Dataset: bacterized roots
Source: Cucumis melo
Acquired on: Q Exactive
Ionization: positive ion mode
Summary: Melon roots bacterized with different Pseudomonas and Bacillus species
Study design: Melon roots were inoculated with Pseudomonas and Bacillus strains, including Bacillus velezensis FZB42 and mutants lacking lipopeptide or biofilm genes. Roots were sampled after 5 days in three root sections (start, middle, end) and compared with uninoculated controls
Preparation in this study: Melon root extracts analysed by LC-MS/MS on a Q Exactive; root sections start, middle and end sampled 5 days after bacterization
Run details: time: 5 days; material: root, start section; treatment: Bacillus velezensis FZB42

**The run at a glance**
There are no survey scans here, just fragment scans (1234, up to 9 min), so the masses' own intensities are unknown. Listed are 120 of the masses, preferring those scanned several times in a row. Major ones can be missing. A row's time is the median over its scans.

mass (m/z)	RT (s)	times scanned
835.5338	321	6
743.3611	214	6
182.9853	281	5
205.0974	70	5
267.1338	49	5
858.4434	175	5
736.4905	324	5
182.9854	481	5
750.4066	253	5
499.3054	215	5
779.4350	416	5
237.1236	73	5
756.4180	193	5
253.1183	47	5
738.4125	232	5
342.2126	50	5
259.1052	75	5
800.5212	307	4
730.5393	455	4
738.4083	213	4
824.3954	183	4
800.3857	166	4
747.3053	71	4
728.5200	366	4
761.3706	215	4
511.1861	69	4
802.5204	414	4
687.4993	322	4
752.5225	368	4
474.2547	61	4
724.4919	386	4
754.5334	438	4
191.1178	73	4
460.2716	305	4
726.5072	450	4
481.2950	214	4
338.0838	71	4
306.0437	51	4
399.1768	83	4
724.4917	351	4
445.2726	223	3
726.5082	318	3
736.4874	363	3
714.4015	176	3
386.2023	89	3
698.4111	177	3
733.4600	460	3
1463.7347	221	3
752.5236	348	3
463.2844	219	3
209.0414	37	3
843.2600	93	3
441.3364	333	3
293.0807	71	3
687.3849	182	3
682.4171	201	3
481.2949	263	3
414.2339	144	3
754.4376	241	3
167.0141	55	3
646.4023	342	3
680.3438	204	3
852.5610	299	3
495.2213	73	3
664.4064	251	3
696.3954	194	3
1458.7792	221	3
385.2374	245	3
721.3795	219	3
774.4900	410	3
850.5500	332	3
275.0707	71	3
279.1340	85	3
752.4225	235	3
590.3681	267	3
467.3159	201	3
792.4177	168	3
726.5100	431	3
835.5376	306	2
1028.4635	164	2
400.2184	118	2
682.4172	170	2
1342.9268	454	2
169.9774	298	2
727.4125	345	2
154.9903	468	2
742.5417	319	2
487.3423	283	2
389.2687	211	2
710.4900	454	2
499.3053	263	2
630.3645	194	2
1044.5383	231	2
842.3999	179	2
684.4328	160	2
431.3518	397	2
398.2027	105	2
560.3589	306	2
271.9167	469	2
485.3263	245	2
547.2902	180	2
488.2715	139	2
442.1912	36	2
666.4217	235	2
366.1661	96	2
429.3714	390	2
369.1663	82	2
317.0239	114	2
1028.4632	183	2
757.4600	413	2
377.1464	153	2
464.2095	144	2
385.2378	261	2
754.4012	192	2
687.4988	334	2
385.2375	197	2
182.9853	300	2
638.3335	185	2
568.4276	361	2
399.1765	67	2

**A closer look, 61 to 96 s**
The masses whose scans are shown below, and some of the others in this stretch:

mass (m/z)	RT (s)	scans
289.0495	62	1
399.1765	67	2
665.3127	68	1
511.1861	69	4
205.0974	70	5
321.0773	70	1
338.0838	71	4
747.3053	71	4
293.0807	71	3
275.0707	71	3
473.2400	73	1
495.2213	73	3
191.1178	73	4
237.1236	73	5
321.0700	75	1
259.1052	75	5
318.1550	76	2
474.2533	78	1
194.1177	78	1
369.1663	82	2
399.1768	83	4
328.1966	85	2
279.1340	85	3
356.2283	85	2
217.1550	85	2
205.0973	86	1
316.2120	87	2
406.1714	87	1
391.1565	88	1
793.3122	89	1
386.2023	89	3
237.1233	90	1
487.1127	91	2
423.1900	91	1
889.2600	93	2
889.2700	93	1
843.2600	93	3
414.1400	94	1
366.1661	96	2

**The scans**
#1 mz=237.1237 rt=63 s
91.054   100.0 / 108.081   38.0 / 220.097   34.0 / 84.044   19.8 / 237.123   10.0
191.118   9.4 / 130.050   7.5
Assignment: Ion C12H17N2O3+, likely [M+H]+ of C12H16N2O3; structure open. Class: Carboxylic acids and derivatives.
Peaks:
  237.123: C12H17N2O3+ precursor
  220.097: C12H14NO3+ (NH3 lost)
  191.118: C11H15N2O+ (CH2O2 lost)
  130.050: C5H8NO3+ (C7H9N lost)
  108.081: C7H10N+ (C5H7NO3 lost)
  91.054: C7H7+ (C5H10N2O3 lost)
  84.044: C4H6NO+ (C8H11NO2 lost)
Ranked candidates for C12H16N2O3 [M+H]+:
  0.22 2-amino-5-(benzylamino)-5-oxopentanoic acid, NC(CCC(=O)NCc1ccccc1)C(=O)O (in silico)
  0.78 something else

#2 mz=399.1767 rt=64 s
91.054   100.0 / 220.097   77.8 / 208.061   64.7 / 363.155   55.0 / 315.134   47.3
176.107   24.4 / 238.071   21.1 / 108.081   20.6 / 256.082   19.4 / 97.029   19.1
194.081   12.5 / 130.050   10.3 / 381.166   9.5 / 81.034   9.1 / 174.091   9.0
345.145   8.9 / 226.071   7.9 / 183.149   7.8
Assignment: Likely metal adduct ion.

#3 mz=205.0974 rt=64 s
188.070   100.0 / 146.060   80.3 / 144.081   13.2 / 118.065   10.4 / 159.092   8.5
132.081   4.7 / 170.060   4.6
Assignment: C11H12N2O2, seen as [M+H]+. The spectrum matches Tryptophan, NC(Cc1c[nH]c2ccccc12)C(=O)O (MSI level 2). Alternative with the same formula: O=C(O)CNCc1c[nH]c2ccccc12. (Organoheterocyclic compounds > Indoles and derivatives).
Peaks:
  188.070: C11H10NO2+ (NH3 lost)
  170.060: C11H8NO+ (H2O + NH3 lost)
  159.092: C10H11N2+ (CH2O2 lost)
  146.060: C9H8NO+ (C2H5NO lost)
  144.081: C10H10N+ (CH3NO2 lost)
  132.081: C9H10N+ (C2H3NO2 lost)
  118.065: C8H8N+ (C3H5NO2 lost)

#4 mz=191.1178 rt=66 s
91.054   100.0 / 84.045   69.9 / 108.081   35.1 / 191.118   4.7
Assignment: Ion C11H15N2O+, likely [M+H]+ of C11H14N2O; structure open.
Peaks:
  191.118: C11H15N2O+ precursor
  108.081: C7H10N+ (C4H5NO lost)
  91.054: C7H7+ (C4H8N2O lost)
  84.045: C4H6NO+ (C7H9N lost)

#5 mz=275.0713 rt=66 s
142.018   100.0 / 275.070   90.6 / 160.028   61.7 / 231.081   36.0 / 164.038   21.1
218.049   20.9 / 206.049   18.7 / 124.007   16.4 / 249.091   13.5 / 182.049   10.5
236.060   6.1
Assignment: Reads as calcium adduct ion (CaC12H15N2O3+).

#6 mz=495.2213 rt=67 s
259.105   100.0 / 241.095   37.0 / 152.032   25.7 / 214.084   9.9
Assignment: Comes out with scan 1, and the two masses fit one molecule, C12H16N2O3, as [M+H]+ there and [2M+Na]+ here. The ion is then C24H32N4NaO6+.
Peaks:
  259.105: C12H16N2NaO3+
  241.095: C12H14N2NaO2+
  214.084: C11H13NNaO2+
  152.032: C5H7NNaO3+

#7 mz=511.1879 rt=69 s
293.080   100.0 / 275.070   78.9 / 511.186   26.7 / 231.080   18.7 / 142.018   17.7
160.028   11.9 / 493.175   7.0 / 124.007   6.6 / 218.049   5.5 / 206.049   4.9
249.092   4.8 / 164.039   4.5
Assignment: Tentative formulas, best first: C28H32O7P+ 0.84. Assuming C28H32O7P+: peaks explained: 493.175 C28H30O6P+, 293.080 C18H13O4+, 275.070 C18H11O3+, 249.092 C17H13O2+, 231.080 C17H11O+. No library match.

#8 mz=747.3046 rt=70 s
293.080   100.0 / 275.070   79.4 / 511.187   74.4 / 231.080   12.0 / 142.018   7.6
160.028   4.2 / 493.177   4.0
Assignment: Tentative formulas, best first: C27H56O21P+ 0.19. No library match.

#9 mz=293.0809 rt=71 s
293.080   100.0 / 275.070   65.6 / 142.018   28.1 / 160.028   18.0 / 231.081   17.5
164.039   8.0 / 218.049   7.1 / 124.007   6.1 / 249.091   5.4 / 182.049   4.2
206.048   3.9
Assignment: Reads as calcium adduct ion (CaC12H17N2O4+).

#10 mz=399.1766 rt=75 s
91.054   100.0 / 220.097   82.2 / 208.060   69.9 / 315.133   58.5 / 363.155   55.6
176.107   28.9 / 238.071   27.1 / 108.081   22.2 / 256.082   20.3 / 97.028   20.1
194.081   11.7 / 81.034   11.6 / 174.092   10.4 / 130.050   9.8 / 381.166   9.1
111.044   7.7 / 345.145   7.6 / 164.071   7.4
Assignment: Likely metal adduct ion.

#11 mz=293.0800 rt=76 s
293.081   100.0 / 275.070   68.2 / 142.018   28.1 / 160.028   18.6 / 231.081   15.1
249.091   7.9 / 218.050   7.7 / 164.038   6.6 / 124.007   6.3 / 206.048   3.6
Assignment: Reads as calcium adduct ion (CaC12H17N2O4+).

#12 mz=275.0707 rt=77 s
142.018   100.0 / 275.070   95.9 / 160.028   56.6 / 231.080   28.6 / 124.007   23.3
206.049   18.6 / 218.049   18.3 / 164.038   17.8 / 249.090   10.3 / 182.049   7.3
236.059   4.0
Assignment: Reads as calcium adduct ion (CaC12H15N2O3+).

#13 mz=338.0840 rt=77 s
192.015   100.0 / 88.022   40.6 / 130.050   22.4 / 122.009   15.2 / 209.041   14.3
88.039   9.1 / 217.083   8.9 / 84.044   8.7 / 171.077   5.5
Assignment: Ion C11H20N3O5S2+, likely [M+H]+ of C11H19N3O5S2; structure open. Class: Carboxylic acids and derivatives.
Peaks:
  209.041: C6H13N2O2S2+ (C5H7NO3 lost)
  192.015: C6H10NO2S2+ (C5H10N2O3 lost)
  171.077: C7H11N2O3+ (C4H9NO2S2 lost)
  130.050: C5H8NO3+
  88.039: C3H6NO2+
  88.022: C3H6NS+
  84.044: C4H6NO+
Ranked candidates for C11H19N3O5S2 [M+H]+:
  0.20 CN(C)C(=S)SCC(NC(=O)CCC(N)C(=O)O)C(=O)O (in silico)
  0.80 something else

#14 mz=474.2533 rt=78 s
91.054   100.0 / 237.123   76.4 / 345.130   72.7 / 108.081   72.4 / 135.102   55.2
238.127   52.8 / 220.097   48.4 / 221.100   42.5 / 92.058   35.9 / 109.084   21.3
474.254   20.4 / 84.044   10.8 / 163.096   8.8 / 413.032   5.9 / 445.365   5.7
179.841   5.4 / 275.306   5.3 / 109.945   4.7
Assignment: By mass alone: 135.102 C6H15O3+, 108.081 C7H10N+, 91.054 C7H7+, 84.044 C4H6NO+. Often a marker: 91.054 (benzyl or tropylium); isomers are possible. No formula scored well. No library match.

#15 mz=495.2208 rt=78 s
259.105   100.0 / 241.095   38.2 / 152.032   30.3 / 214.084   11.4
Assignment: This mass peaks at the same time as that of scan 1, and the two masses fit one molecule, C12H16N2O3, as [M+H]+ there and [2M+Na]+ here. So this ion is probably C24H32N4NaO6+.
Peaks:
  259.105: C12H16N2NaO3+
  241.095: C12H14N2NaO2+
  214.084: C11H13NNaO2+
  152.032: C5H7NNaO3+

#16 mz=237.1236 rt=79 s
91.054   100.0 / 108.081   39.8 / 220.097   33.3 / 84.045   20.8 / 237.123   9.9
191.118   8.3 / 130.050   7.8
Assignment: The ion is C12H17N2O3+. Class: Carboxylic acids and derivatives.
Peaks:
  237.123: C12H17N2O3+ precursor
  220.097: C12H14NO3+ (NH3 lost)
  191.118: C11H15N2O+ (CH2O2 lost)
  130.050: C5H8NO3+ (C7H9N lost)
  108.081: C7H10N+ (C5H7NO3 lost)
  91.054: C7H7+ (C5H10N2O3 lost)
  84.045: C4H6NO+ (C8H11NO2 lost)

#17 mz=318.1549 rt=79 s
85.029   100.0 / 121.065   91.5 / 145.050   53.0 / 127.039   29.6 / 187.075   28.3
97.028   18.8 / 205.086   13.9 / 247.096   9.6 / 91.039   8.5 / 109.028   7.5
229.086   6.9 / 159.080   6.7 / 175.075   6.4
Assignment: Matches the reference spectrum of Salidroside. Formula C14H20O7, ion [M+NH4]+, structure c1cc(O)ccc1CCOC1OC(CO)C(O)C(O)C1O. Ambiguous: 2-[4-(2-hydroxyethyl)phenoxy]-6-(hydroxymethyl)oxane-3,4,5-triol (OCCc1ccc(OC2OC(CO)C(O)C(O)C2O)cc1) fits too. Belongs to Organic oxygen compounds / Organooxygen compounds.
Peaks:
  229.086: C14H13O3+
  205.086: C12H13O3+
  187.075: C12H11O2+
  175.075: C11H11O2+
  159.080: C11H11O+
  145.050: C6H9O4+ (C8H15NO3 lost)
  127.039: C6H7O3+ (C8H17NO4 lost)
  121.065: C8H9O+ (C6H15NO6 lost)
  109.028: C6H5O2+
  97.028: C5H5O2+
  91.039: C3H7O3+
  85.029: C4H5O2+

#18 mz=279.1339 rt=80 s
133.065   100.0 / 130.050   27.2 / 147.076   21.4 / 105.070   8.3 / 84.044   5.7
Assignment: Ion C14H19N2O4+, likely [M+H]+ of C14H18N2O4; structure open.
Peaks:
  147.076: C5H11N2O3+ (C9H8O lost)
  133.065: C9H9O+ (C5H10N2O3 lost)
  130.050: C5H8NO3+ (C9H11NO lost)
  105.070: C8H9+ (C6H10N2O4 lost)
  84.044: C4H6NO+ (C10H13NO3 lost)
Ranked candidates for C14H18N2O4 [M+H]+:
  0.08 NC(=O)CCC(NCC=Cc1ccc(O)cc1)C(=O)O (in silico)
  0.05 NC(CCC(=O)NC1CCOc2ccccc21)C(=O)O (in silico)
  0.87 something else

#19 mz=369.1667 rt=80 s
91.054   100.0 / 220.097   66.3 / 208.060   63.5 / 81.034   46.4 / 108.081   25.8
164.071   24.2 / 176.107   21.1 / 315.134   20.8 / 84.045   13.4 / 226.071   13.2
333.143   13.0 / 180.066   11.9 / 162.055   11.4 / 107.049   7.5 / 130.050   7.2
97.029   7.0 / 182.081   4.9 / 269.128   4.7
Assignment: Ion C17H25N2O7+, likely [M+H]+ of C17H24N2O7; structure open.
Peaks:
  333.143: C17H21N2O5+ (2 H2O lost)
  315.134: C17H19N2O4+ (3 H2O lost)
  269.128: C16H17N2O2+
  226.071: C10H12NO5+ (C7H13NO2 lost)
  220.097: C12H14NO3+ (C5H11NO4 lost)
  208.060: C10H10NO4+ (C7H15NO3 lost)
  182.081: C9H12NO3+ (C8H13NO4 lost)
  180.066: C9H10NO3+ (C8H15NO4 lost)
  176.107: C11H14NO+ (C6H11NO6 lost)
  164.071: C9H10NO2+
  162.055: C9H8NO2+
  130.050: C5H8NO3+
  108.081: C7H10N+
  107.049: C7H7O+
  97.029: C5H5O2+
  91.054: C7H7+
  84.045: C4H6NO+
  81.034: C5H5O+

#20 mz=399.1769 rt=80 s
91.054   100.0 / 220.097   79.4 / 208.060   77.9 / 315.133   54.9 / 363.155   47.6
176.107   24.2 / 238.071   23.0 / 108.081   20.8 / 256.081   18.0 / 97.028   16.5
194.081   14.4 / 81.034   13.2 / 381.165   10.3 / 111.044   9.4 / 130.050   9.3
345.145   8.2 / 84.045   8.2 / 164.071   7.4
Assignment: Likely metal adduct ion.

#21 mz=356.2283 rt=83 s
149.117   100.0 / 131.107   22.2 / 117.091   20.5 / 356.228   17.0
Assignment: Tentative formulas, best first: C15H34NO8+ 0.82. If right, neutral C15H30O8, [M+NH4]+. Assuming C15H34NO8+: peaks explained: 149.117 C7H17O3+, 131.107 C7H15O2+, 117.091 C6H13O2+. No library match.

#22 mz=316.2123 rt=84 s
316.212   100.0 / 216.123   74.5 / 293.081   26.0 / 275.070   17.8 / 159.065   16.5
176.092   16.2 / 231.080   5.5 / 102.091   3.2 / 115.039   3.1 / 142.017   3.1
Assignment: [M+H]+ of C16H29NO5; best candidate, uncertain: COC(=O)CCC(=O)OCCN1C(C)(C)CC(O)CC1(C)C.
Peaks:
  316.212: C16H30NO5+ precursor
  216.123: C10H18NO4+ (C6H12O lost)
  176.092: C7H14NO4+ (C9H16O lost)
  159.065: C7H11O4+ (C9H19NO lost)
  115.039: C5H7O3+
  102.091: C5H12NO+
Ranked candidates for C16H29NO5 [M+H]+:
  0.62 COC(=O)CCC(=O)OCCN1C(C)(C)CC(O)CC1(C)C
  0.06 C=C(CC(=O)OC)OOCCN1C(C)(C)CC(O)CC1(C)C
  0.03 COC(=O)CCC(=O)OCCN1C(C)(C)CCC(O)C1(C)C
  0.29 something else

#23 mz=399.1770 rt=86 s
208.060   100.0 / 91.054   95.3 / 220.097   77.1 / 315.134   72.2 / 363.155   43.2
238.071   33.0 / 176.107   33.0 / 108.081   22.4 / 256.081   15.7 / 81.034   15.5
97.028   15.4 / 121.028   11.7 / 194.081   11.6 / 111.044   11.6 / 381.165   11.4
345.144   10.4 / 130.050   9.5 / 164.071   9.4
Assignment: Likely metal adduct ion.

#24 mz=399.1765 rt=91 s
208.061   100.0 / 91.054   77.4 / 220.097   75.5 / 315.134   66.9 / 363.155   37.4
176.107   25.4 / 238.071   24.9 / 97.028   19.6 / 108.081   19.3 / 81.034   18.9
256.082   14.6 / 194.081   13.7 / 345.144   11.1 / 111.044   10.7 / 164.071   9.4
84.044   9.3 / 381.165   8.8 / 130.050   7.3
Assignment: Likely metal adduct ion.

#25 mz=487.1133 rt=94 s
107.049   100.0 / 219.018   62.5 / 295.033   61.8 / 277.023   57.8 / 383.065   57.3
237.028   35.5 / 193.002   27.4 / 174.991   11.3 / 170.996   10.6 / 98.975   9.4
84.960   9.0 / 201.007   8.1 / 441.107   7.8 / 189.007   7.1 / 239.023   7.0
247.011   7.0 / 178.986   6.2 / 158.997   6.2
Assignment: By mass alone: 107.049 C7H7O+. Tentative formulas, best first: C18H23N4O10S+ 0.42. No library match.

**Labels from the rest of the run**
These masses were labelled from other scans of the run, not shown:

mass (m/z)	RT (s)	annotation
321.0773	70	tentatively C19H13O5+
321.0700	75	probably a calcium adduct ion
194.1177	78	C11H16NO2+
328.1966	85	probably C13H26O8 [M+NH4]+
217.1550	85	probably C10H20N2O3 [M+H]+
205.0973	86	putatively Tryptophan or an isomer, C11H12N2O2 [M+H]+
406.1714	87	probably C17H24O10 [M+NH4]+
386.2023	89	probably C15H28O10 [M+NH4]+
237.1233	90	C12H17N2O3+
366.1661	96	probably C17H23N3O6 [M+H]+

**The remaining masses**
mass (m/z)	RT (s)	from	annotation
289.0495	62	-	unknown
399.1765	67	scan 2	probably a metal adduct ion
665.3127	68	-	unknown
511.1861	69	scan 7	unknown
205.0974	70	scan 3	putatively Tryptophan or an isomer, C11H12N2O2 [M+H]+
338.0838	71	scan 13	probably C11H19N3O5S2 [M+H]+
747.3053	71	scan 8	unknown
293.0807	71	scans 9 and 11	probably a calcium adduct ion
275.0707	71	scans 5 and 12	probably a calcium adduct ion
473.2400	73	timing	probably [2M+H]+ of the molecule that gives 237.1236 (C12H16N2O3)
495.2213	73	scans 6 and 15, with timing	probably [2M+Na]+ of the molecule that gives 237.1236 (C12H16N2O3)
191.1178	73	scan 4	probably C11H14N2O [M+H]+
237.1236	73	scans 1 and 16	probably C12H16N2O3 [M+H]+
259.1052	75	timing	probably [M+Na]+ of the molecule that gives 237.1236 (C12H16N2O3)
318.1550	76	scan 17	putatively Salidroside or an isomer, C14H20O7 [M+NH4]+
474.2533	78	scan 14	unknown
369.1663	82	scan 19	probably C17H24N2O7 [M+H]+
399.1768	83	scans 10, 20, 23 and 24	probably a metal adduct ion
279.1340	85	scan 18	probably C14H18N2O4 [M+H]+
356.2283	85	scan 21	unknown
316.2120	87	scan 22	tentatively COC(=O)CCC(=O)OCCN1C(C)(C)CC(O)CC1(C)C, C16H29NO5 [M+H]+, usually a lab contaminant
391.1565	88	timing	probably [M+Na]+ of the molecule that gives 386.2023 (C15H28O10)
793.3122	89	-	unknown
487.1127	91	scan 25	unknown
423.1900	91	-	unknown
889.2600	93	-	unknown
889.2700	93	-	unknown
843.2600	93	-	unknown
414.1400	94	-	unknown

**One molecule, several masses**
- At 73 s, 4 masses probably come from one molecule, C12H16N2O3: 237.1236 [M+H]+, 259.1052 [M+Na]+, 473.2400 [2M+H]+ and 495.2213 [2M+Na]+.
- At 89 s, 2 masses probably come from one molecule, C15H28O10: 386.2023 [M+NH4]+ and 391.1565 [M+Na]+.